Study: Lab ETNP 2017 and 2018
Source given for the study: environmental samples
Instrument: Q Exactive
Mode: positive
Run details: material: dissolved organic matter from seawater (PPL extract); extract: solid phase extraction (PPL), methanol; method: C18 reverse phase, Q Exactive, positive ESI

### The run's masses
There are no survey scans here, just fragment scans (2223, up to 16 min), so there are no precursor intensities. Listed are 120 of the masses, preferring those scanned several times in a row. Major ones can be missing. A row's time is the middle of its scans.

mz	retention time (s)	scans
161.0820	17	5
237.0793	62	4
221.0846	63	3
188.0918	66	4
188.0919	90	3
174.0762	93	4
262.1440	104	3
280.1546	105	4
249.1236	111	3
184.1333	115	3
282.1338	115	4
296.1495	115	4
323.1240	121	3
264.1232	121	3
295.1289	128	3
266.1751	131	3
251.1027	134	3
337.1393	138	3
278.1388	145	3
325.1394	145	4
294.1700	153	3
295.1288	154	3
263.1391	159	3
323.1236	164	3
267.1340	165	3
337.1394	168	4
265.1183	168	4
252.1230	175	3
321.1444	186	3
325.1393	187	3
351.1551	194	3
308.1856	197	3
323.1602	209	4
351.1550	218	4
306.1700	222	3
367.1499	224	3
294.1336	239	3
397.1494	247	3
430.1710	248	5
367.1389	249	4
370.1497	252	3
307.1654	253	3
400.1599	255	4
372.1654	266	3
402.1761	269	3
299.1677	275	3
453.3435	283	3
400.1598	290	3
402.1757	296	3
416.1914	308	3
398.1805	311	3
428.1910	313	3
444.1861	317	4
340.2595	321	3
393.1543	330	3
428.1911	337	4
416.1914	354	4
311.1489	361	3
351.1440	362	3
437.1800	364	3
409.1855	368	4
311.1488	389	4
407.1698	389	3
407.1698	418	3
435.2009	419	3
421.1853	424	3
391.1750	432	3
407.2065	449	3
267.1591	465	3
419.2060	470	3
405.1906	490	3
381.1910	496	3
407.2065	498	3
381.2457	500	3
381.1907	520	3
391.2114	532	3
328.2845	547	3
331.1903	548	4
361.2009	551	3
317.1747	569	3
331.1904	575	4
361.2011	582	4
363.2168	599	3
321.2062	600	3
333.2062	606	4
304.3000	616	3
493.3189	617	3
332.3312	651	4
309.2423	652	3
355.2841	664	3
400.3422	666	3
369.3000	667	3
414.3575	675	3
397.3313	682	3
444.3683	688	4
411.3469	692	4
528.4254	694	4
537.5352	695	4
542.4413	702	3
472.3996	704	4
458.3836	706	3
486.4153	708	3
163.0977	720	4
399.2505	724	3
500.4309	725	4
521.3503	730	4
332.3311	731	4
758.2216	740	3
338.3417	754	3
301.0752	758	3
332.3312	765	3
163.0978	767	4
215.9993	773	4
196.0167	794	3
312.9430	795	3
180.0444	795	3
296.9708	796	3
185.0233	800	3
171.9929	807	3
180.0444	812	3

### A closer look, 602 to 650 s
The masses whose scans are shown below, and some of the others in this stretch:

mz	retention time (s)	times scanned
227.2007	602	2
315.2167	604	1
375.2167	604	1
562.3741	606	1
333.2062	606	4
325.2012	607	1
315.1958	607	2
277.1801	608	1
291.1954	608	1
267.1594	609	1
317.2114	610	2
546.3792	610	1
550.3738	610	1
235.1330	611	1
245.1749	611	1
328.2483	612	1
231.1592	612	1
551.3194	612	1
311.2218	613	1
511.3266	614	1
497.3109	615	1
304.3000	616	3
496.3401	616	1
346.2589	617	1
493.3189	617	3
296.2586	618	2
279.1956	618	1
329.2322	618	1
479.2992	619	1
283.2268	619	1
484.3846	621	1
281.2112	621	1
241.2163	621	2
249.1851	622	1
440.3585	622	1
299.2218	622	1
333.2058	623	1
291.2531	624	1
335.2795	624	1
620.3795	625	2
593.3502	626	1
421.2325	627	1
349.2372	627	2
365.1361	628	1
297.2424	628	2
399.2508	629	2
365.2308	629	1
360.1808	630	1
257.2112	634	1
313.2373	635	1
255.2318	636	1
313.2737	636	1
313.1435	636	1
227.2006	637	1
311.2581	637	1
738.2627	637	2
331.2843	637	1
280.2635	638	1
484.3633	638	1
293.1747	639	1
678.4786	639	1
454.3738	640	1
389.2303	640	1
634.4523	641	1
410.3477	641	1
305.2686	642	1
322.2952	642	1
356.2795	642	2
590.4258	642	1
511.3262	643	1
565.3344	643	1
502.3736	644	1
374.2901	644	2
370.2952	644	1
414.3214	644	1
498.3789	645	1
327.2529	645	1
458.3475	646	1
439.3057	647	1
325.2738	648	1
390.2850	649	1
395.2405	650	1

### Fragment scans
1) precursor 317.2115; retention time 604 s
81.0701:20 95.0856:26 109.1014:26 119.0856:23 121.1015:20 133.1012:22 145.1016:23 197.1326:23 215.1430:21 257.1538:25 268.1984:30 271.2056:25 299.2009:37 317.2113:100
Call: Assigned product ions: 299.2009 C20H27O2+, 271.2056 C19H27O+, 109.1014 C8H13+, 95.0856 C7H11+. Ion formula C20H29O3+; adduct and structure open.

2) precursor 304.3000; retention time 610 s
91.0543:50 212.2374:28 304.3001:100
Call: [M]+ of C21H38N: Benzododecinium, CCCCCCCCCCCC[N+](C)(C)Cc1ccccc1, or an isomer much like it. Likely class: Benzene and substituted derivatives.

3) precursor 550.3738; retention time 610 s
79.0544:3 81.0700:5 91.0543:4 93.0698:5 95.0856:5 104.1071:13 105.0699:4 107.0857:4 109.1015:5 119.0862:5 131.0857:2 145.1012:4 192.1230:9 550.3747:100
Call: Assigned product ions: 192.1230 C8H18NO4+, 104.1071 C5H14NO+, 93.0698 C7H9+. Best ion formula, uncertain: C31H52NO7+.

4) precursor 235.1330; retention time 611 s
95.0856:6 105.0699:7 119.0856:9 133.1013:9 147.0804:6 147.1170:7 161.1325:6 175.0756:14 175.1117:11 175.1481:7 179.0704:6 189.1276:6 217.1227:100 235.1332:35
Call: Fragments: 217.1227 C14H17O2+, 175.1117 C12H15O+, 175.0756 C11H11O2+, 119.0856 C9H11+. Level 3: related to the [M+H]+ ion of Terrecyclic Acid, C=C1C(=O)CC2C3CCC(C(=O)O)C12CC3(C)C, with -CH2 (-14.0157 Da). Likely C14H18O3, observed as [M+H]+. Treat the relationship as a lead only.

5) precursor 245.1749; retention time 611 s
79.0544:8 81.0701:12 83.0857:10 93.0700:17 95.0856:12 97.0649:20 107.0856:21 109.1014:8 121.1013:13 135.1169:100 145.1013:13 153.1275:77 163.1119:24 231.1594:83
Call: Ion C13H25O4+, likely [M+H]+ of C13H24O4; structure open. Likely class: Fatty Acyls.
Structure candidates for C13H24O4 [M+H]+, most likely first: Dimethyl undecanedioate, COC(=O)CCCCCCCCCC(=O)OC: 0.14 | 12-methoxy-12-oxododecanoic acid, COC(=O)CCCCCCCCCCC(=O)O: 0.04 | something else: 0.82

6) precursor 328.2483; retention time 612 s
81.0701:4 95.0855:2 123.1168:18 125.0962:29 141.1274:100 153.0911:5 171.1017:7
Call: Fragments: 171.1017 C9H15O3+, 141.1274 C9H17O+, 125.0962 C8H13O+, 123.1168 C9H15+. Ion C18H34NO4+, likely [M+NH4]+ of C18H30O4; structure open.

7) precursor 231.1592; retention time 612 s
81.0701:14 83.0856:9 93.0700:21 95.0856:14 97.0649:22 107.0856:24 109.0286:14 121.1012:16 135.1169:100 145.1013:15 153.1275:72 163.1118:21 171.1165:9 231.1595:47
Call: Peaks explained: 153.1275 C10H17O+, 135.1169 C10H15+, 107.0856 C8H11+. Ion formula C12H23O4+; adduct and structure open.

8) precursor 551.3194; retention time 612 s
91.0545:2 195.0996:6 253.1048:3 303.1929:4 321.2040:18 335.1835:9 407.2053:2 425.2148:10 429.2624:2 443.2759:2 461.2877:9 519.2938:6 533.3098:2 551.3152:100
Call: Neutral losses: H2O to 533.3098, CH4O to 519.2938. Low-mass fragments fit 91.0545 C7H7+. Ranked ion formulas (unconfirmed): C28H48NaO9+ 0.29.

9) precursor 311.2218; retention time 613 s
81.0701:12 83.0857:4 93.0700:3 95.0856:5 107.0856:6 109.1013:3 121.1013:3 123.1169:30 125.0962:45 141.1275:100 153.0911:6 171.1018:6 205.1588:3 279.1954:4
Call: Comes out with scan 6, and together they fit one molecule, C18H30O4, as [M+NH4]+ there and [M+H]+ here. That would make the ion C18H31O4+.

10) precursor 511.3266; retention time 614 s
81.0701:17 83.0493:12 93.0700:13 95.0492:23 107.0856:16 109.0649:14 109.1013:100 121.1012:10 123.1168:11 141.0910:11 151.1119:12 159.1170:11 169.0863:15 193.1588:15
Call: Fragment formulas: 109.1013 C8H13+, 107.0856 C8H11+, 95.0492 C6H7O+, 81.0701 C6H9+. Ion C28H47O8+, likely [M+H]+ of C28H46O8; structure open.

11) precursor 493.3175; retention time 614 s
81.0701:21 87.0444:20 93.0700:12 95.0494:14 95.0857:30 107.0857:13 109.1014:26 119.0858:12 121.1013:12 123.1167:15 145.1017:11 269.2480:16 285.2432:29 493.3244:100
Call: Low-mass fragments fit 123.1167 C9H15+, 109.1014 C8H13+, 95.0857 C7H11+, 87.0444 C4H7O2+, 81.0701 C6H9+. Ranked ion formulas (unconfirmed): C28H45O7+ 0.32; C29H41N4O3+ 0.30. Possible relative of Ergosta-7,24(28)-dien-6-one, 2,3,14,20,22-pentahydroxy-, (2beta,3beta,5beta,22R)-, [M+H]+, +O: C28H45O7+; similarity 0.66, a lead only.

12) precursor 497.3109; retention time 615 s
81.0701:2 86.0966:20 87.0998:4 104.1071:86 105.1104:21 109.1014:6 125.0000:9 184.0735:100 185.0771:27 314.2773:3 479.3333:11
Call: Low-mass fragments fit 109.1014 C8H13+, 104.1071 C5H14NO+, 86.0966 C5H12N+.

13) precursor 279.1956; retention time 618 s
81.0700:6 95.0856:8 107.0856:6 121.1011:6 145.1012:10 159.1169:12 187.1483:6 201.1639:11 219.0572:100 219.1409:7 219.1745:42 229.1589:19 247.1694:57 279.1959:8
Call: Neutral losses: CH4O to 247.1694, C2H4O2 to 219.1745. Fragment formulas: 247.1694 C16H23O2+, 229.1589 C16H21O+, 219.1745 C15H23O+. Ion formula C17H27O3+; adduct and structure open.

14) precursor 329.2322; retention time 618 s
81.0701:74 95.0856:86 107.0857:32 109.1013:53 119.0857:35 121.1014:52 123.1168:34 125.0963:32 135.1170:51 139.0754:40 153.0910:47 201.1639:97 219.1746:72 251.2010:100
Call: Peaks explained: 251.2010 C16H27O2+, 201.1639 C15H21+. Ion C18H33O5+, likely [M+H]+ of C18H32O5; structure open.

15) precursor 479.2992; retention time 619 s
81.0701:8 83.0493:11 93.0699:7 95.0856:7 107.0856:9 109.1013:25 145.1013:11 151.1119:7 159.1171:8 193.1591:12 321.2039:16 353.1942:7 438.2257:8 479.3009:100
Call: Peaks explained: 321.2039 C17H30NaO4+, 193.1591 C13H21O+, 109.1013 C8H13+. Ion C25H44NaO7+, likely [M+Na]+ of C25H44O7; structure open.

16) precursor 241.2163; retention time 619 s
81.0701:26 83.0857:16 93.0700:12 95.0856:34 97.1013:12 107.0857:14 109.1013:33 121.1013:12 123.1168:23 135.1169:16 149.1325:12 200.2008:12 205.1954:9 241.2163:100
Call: Neutral losses: 2 H2O to 205.1954. Ion C15H29O2+, likely [M+H]+ of C15H28O2; structure open.

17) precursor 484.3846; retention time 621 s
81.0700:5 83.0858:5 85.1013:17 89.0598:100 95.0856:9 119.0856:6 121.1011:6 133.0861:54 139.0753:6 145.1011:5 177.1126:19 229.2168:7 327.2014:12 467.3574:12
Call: Peaks explained: 133.0861 C6H13O3+, 89.0598 C4H9O2+. Ion C24H54NO8+, likely [M+NH4]+ of C24H50O8; structure open. Likely class: Organooxygen compounds.
Structure candidates for C24H50O8 [M+NH4]+, most likely first: CCCCCCCCCCOCCOCCOCCOCCOCCOCCOCCO: 0.50 | something else: 0.50

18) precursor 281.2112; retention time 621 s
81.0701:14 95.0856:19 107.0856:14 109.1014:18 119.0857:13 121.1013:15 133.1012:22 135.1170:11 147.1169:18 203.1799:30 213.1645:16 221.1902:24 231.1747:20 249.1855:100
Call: Neutral losses: CH4O to 249.1855, C2H4O2 to 221.1902. Tentatively the lipid FA 16:3;O methyl ester (C17H28O3, [M+H]+).

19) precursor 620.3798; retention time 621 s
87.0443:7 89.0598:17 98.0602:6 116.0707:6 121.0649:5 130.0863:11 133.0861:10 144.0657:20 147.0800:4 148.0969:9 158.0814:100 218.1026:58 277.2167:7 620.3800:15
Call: Ranked ion formulas (unconfirmed): C34H54NO9+ 0.79. Under C34H54NO9+: fragment formulas: 277.2167 C18H29O2+, 218.1026 C9H16NO5+, 158.0814 C7H12NO3+, 87.0443 C4H7O2+.

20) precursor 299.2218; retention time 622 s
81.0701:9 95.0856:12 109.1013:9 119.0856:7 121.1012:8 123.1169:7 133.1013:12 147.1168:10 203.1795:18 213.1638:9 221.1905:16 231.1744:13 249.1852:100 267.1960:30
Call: Neutral losses: CH4O to 267.1960. Tentatively the lipid FA 16:2;O2 methyl ester (C17H30O4, [M+H]+).

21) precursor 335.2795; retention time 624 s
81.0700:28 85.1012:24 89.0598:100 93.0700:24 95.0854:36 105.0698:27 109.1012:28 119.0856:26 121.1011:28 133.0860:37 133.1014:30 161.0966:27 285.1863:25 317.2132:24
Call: Ion C18H39O5+, likely [M+H]+ of C18H38O5; structure open. Likely class: Organooxygen compounds. This scan alone may not settle the call.
Structure candidates for C18H38O5 [M+H]+, most likely first: 2-[2-[2-(2-decoxyethoxy)ethoxy]ethoxy]ethanol, CCCCCCCCCCOCCOCCOCCOCCO: 0.26 | something else: 0.74

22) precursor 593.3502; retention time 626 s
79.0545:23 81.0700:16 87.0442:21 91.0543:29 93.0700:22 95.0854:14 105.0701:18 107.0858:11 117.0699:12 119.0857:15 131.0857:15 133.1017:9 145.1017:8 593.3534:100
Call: Low-mass fragments fit 105.0701 C8H9+, 93.0700 C7H9+, 91.0543 C7H7+, 87.0442 C4H7O2+, 79.0545 C6H7+.

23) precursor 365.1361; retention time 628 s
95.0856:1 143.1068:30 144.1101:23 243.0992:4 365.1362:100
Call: Ion C20H22NaO5+, likely [M+Na]+ of C20H22O5; structure open. This scan alone may not settle the call.

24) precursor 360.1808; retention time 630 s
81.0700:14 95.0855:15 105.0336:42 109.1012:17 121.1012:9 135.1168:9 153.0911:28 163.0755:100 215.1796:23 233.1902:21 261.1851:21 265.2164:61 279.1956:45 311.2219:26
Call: Appears at about the same time as scan 23, and the two masses fit one molecule, C20H22O5, as [M+Na]+ there and [M+NH4]+ here. So this ion is probably C20H26NO5+.

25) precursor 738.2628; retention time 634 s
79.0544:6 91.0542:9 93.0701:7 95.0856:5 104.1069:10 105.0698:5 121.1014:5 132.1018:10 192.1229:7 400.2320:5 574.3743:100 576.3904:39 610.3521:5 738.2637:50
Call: Low-mass fragments fit 132.1018 C6H14NO2+, 104.1069 C5H14NO+, 93.0701 C7H9+, 91.0542 C7H7+, 79.0544 C6H7+.

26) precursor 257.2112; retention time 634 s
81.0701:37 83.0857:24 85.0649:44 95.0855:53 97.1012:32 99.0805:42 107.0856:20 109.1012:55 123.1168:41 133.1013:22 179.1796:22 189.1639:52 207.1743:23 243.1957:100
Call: Ion C15H29O3+, likely [M+H]+ of C15H28O3; structure open.

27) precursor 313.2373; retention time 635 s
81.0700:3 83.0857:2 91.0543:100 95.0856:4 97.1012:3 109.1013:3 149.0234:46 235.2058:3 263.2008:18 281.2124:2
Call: Fragment formulas: 263.2008 C17H27O2+, 95.0856 C7H11+, 91.0543 C7H7+. Tentatively the lipid FA 17:2;O2 methyl ester (C18H32O4, [M+H]+).

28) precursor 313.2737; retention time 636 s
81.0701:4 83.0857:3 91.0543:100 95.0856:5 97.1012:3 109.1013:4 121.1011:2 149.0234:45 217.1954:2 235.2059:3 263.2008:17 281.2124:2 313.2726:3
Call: Peaks explained: 95.0856 C7H11+, 91.0543 C7H7+. Tentatively the lipid MG 16:0 (C19H38O4, [M+H-H2O]+).

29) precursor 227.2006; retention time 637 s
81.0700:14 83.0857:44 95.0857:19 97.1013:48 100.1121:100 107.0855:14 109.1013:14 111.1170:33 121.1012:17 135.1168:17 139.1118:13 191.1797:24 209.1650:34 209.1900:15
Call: Neutral losses: H2O to 209.1900, 2 H2O to 191.1797. Peaks explained: 97.1013 C7H13+, 83.0857 C6H11+. Ion formula C14H27O2+; adduct and structure open.

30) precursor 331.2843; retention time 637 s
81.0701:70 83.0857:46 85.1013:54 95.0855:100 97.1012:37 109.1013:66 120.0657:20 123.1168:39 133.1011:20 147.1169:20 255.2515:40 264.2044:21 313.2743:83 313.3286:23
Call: Fragment formulas: 313.2743 C19H37O3+, 95.0855 C7H11+, 81.0701 C6H9+. Ion C19H39O4+, likely [M+H]+ of C19H38O4; structure open.

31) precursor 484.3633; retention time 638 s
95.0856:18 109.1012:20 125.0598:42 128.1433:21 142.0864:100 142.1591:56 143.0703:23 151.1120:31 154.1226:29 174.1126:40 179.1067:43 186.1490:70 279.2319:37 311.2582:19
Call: Peaks explained: 186.1490 C10H20NO2+, 142.1591 C9H20N+, 142.0864 C7H12NO2+. Ion formula C27H50NO6+; adduct and structure open.

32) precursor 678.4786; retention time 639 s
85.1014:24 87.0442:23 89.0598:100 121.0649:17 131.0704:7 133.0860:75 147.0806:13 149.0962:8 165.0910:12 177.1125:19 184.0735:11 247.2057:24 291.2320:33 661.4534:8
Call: [M+NH4]+ of C35H64O11; a weak lead is CCCCCCCCCc1ccc(OCCOCCOCCOCCOCCOCCOCCOCCOCCOCCO)cc1 or something close to it. Likely class: Phenol ethers.
Structure candidates for C35H64O11 [M+NH4]+, most likely first: CCCCCCCCCc1ccc(OCCOCCOCCOCCOCCOCCOCCOCCOCCOCCO)cc1: 0.18 | CCCCCCC(C)(C)c1ccc(OCCOCCOCCOCCOCCOCCOCCOCCOCCOCCO)cc1: 0.14 | CC(C)CC(C)CC(C)c1ccc(OCCOCCOCCOCCOCCOCCOCCOCCOCCOCCO)cc1: 0.06 | something else: 0.62

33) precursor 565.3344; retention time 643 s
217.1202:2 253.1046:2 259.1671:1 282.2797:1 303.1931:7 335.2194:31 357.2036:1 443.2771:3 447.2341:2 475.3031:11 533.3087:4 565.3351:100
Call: Ion C29H50NaO9+, likely [M+Na]+ of C29H50O9; structure open.

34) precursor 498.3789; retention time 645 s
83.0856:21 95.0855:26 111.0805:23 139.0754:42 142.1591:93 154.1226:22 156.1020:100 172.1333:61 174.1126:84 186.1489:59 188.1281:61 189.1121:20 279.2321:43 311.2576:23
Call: Ion formula C28H52NO6+; adduct and structure open. Likely class: Fatty Acyls.

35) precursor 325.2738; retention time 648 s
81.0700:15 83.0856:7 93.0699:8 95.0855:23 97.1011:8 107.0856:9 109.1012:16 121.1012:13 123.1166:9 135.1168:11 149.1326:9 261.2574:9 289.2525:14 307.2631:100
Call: Fragments: 307.2631 C20H35O2+, 109.1012 C8H13+, 95.0855 C7H11+, 81.0700 C6H9+. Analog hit: FA 18:2;O | [M+H]+ | delta +28.0313 | +C2H4. Formula C20H36O3, [M+H]+. Most simply C2H4 more (chain two carbons longer, or two methyls), position undetermined. The link is tentative.

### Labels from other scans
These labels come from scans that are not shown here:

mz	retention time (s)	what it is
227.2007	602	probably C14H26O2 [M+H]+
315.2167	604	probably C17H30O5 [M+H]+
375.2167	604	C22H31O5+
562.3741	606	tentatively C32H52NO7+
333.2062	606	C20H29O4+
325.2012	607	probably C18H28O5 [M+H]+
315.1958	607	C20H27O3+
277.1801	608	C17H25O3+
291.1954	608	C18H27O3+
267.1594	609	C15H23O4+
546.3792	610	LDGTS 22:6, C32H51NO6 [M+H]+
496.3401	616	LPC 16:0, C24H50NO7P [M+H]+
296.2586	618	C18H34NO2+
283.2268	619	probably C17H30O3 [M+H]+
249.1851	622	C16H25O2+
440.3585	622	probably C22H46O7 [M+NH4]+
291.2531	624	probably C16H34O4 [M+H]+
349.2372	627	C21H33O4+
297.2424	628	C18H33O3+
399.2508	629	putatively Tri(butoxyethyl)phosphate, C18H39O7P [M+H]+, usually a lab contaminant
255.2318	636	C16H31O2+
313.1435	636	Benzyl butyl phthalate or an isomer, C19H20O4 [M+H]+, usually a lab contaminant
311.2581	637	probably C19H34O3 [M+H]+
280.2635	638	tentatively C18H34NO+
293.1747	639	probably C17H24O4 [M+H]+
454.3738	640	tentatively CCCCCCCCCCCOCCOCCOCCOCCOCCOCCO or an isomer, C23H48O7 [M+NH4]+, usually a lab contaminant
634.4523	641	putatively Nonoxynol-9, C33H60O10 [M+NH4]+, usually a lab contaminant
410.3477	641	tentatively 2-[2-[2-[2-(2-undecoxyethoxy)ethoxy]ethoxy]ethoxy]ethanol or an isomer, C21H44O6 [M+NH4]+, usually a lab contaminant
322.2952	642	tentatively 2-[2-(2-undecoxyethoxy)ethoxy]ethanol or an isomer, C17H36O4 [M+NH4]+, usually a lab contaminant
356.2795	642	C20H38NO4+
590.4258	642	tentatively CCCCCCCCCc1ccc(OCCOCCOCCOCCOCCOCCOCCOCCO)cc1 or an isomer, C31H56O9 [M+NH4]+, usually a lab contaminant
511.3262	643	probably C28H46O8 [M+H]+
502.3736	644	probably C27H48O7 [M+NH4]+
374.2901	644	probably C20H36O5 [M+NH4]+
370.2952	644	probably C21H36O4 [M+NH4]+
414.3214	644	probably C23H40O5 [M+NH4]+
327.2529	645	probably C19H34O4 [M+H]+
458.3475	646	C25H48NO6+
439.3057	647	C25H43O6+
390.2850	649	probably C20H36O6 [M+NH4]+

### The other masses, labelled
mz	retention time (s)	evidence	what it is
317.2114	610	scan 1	C20H29O3+
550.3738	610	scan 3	tentatively C31H52NO7+
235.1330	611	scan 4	probably C14H18O3 [M+H]+
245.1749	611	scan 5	probably C13H24O4 [M+H]+
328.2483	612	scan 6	probably C18H30O4 [M+NH4]+
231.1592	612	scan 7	C12H23O4+
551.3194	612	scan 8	not assigned
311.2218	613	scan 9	tentatively C18H31O4+
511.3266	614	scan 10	probably C28H46O8 [M+H]+
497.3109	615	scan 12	not assigned
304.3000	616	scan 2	Benzododecinium or an isomer, C21H38N [M]+, usually a lab contaminant
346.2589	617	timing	probably [M+NH4]+ of the molecule that gives 329.2322 (C18H32O5)
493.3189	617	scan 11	not assigned
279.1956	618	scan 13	C17H27O3+
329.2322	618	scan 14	probably C18H32O5 [M+H]+
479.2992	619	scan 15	probably C25H44O7 [M+Na]+
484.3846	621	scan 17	probably C24H50O8 [M+NH4]+
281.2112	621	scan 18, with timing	tentatively FA 16:3;O methyl ester, C17H28O3 [M+H]+, though it may just be [M+H-H2O]+ of the molecule that gives 299.2218 (tentatively FA 16:2;O2 methyl ester)
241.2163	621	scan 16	probably C15H28O2 [M+H]+
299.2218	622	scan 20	tentatively FA 16:2;O2 methyl ester, C17H30O4 [M+H]+
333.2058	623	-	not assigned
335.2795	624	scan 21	probably C18H38O5 [M+H]+
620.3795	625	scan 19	not assigned
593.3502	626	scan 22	not assigned
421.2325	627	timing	probably [M+Na]+ of the molecule that gives 399.2508 (putatively Tri(butoxyethyl)phosphate), usually a lab contaminant
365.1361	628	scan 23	probably C20H22O5 [M+Na]+
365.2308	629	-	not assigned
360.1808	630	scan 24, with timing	probably [M+NH4]+ of the molecule that gives 365.1361 (C20H22O5)
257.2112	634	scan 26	probably C15H28O3 [M+H]+
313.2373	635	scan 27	tentatively FA 17:2;O2 methyl ester, C18H32O4 [M+H]+
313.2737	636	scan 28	tentatively MG 16:0, C19H38O4 [M+H-H2O]+
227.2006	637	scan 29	C14H27O2+
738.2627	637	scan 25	not assigned
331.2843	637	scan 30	probably C19H38O4 [M+H]+
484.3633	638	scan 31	C27H50NO6+
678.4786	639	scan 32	tentatively CCCCCCCCCc1ccc(OCCOCCOCCOCCOCCOCCOCCOCCOCCOCCO)cc1 or an isomer, C35H64O11 [M+NH4]+, usually a lab contaminant
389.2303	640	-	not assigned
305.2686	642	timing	probably [M+H]+ of the molecule that gives 322.2952 (tentatively 2-[2-(2-undecoxyethoxy)ethoxy]ethanol or an isomer), usually a lab contaminant
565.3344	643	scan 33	probably C29H50O9 [M+Na]+
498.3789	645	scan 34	C28H52NO6+
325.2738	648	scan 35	probably C20H36O3 [M+H]+
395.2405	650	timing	probably [M+Na]+ of the molecule that gives 390.2850 (C20H36O6)

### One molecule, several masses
- At 618 s, 2 masses probably come from one molecule, C18H32O5: 329.2322 [M+H]+ and 346.2589 [M+NH4]+.
- At 628 s, 2 masses probably come from one molecule, C20H22O5: 365.1361 [M+Na]+ and 360.1808 [M+NH4]+.
- At 629 s, 2 masses probably come from one molecule, putatively Tri(butoxyethyl)phosphate (C18H39O7P), usually a lab contaminant: 399.2508 [M+H]+ and 421.2325 [M+Na]+.
- At 642 s, 2 masses probably come from one molecule, tentatively 2-[2-(2-undecoxyethoxy)ethoxy]ethanol or an isomer (C17H36O4), usually a lab contaminant: 322.2952 [M+NH4]+ and 305.2686 [M+H]+.
- At 649 s, 2 masses probably come from one molecule, C20H36O6: 390.2850 [M+NH4]+ and 395.2405 [M+Na]+.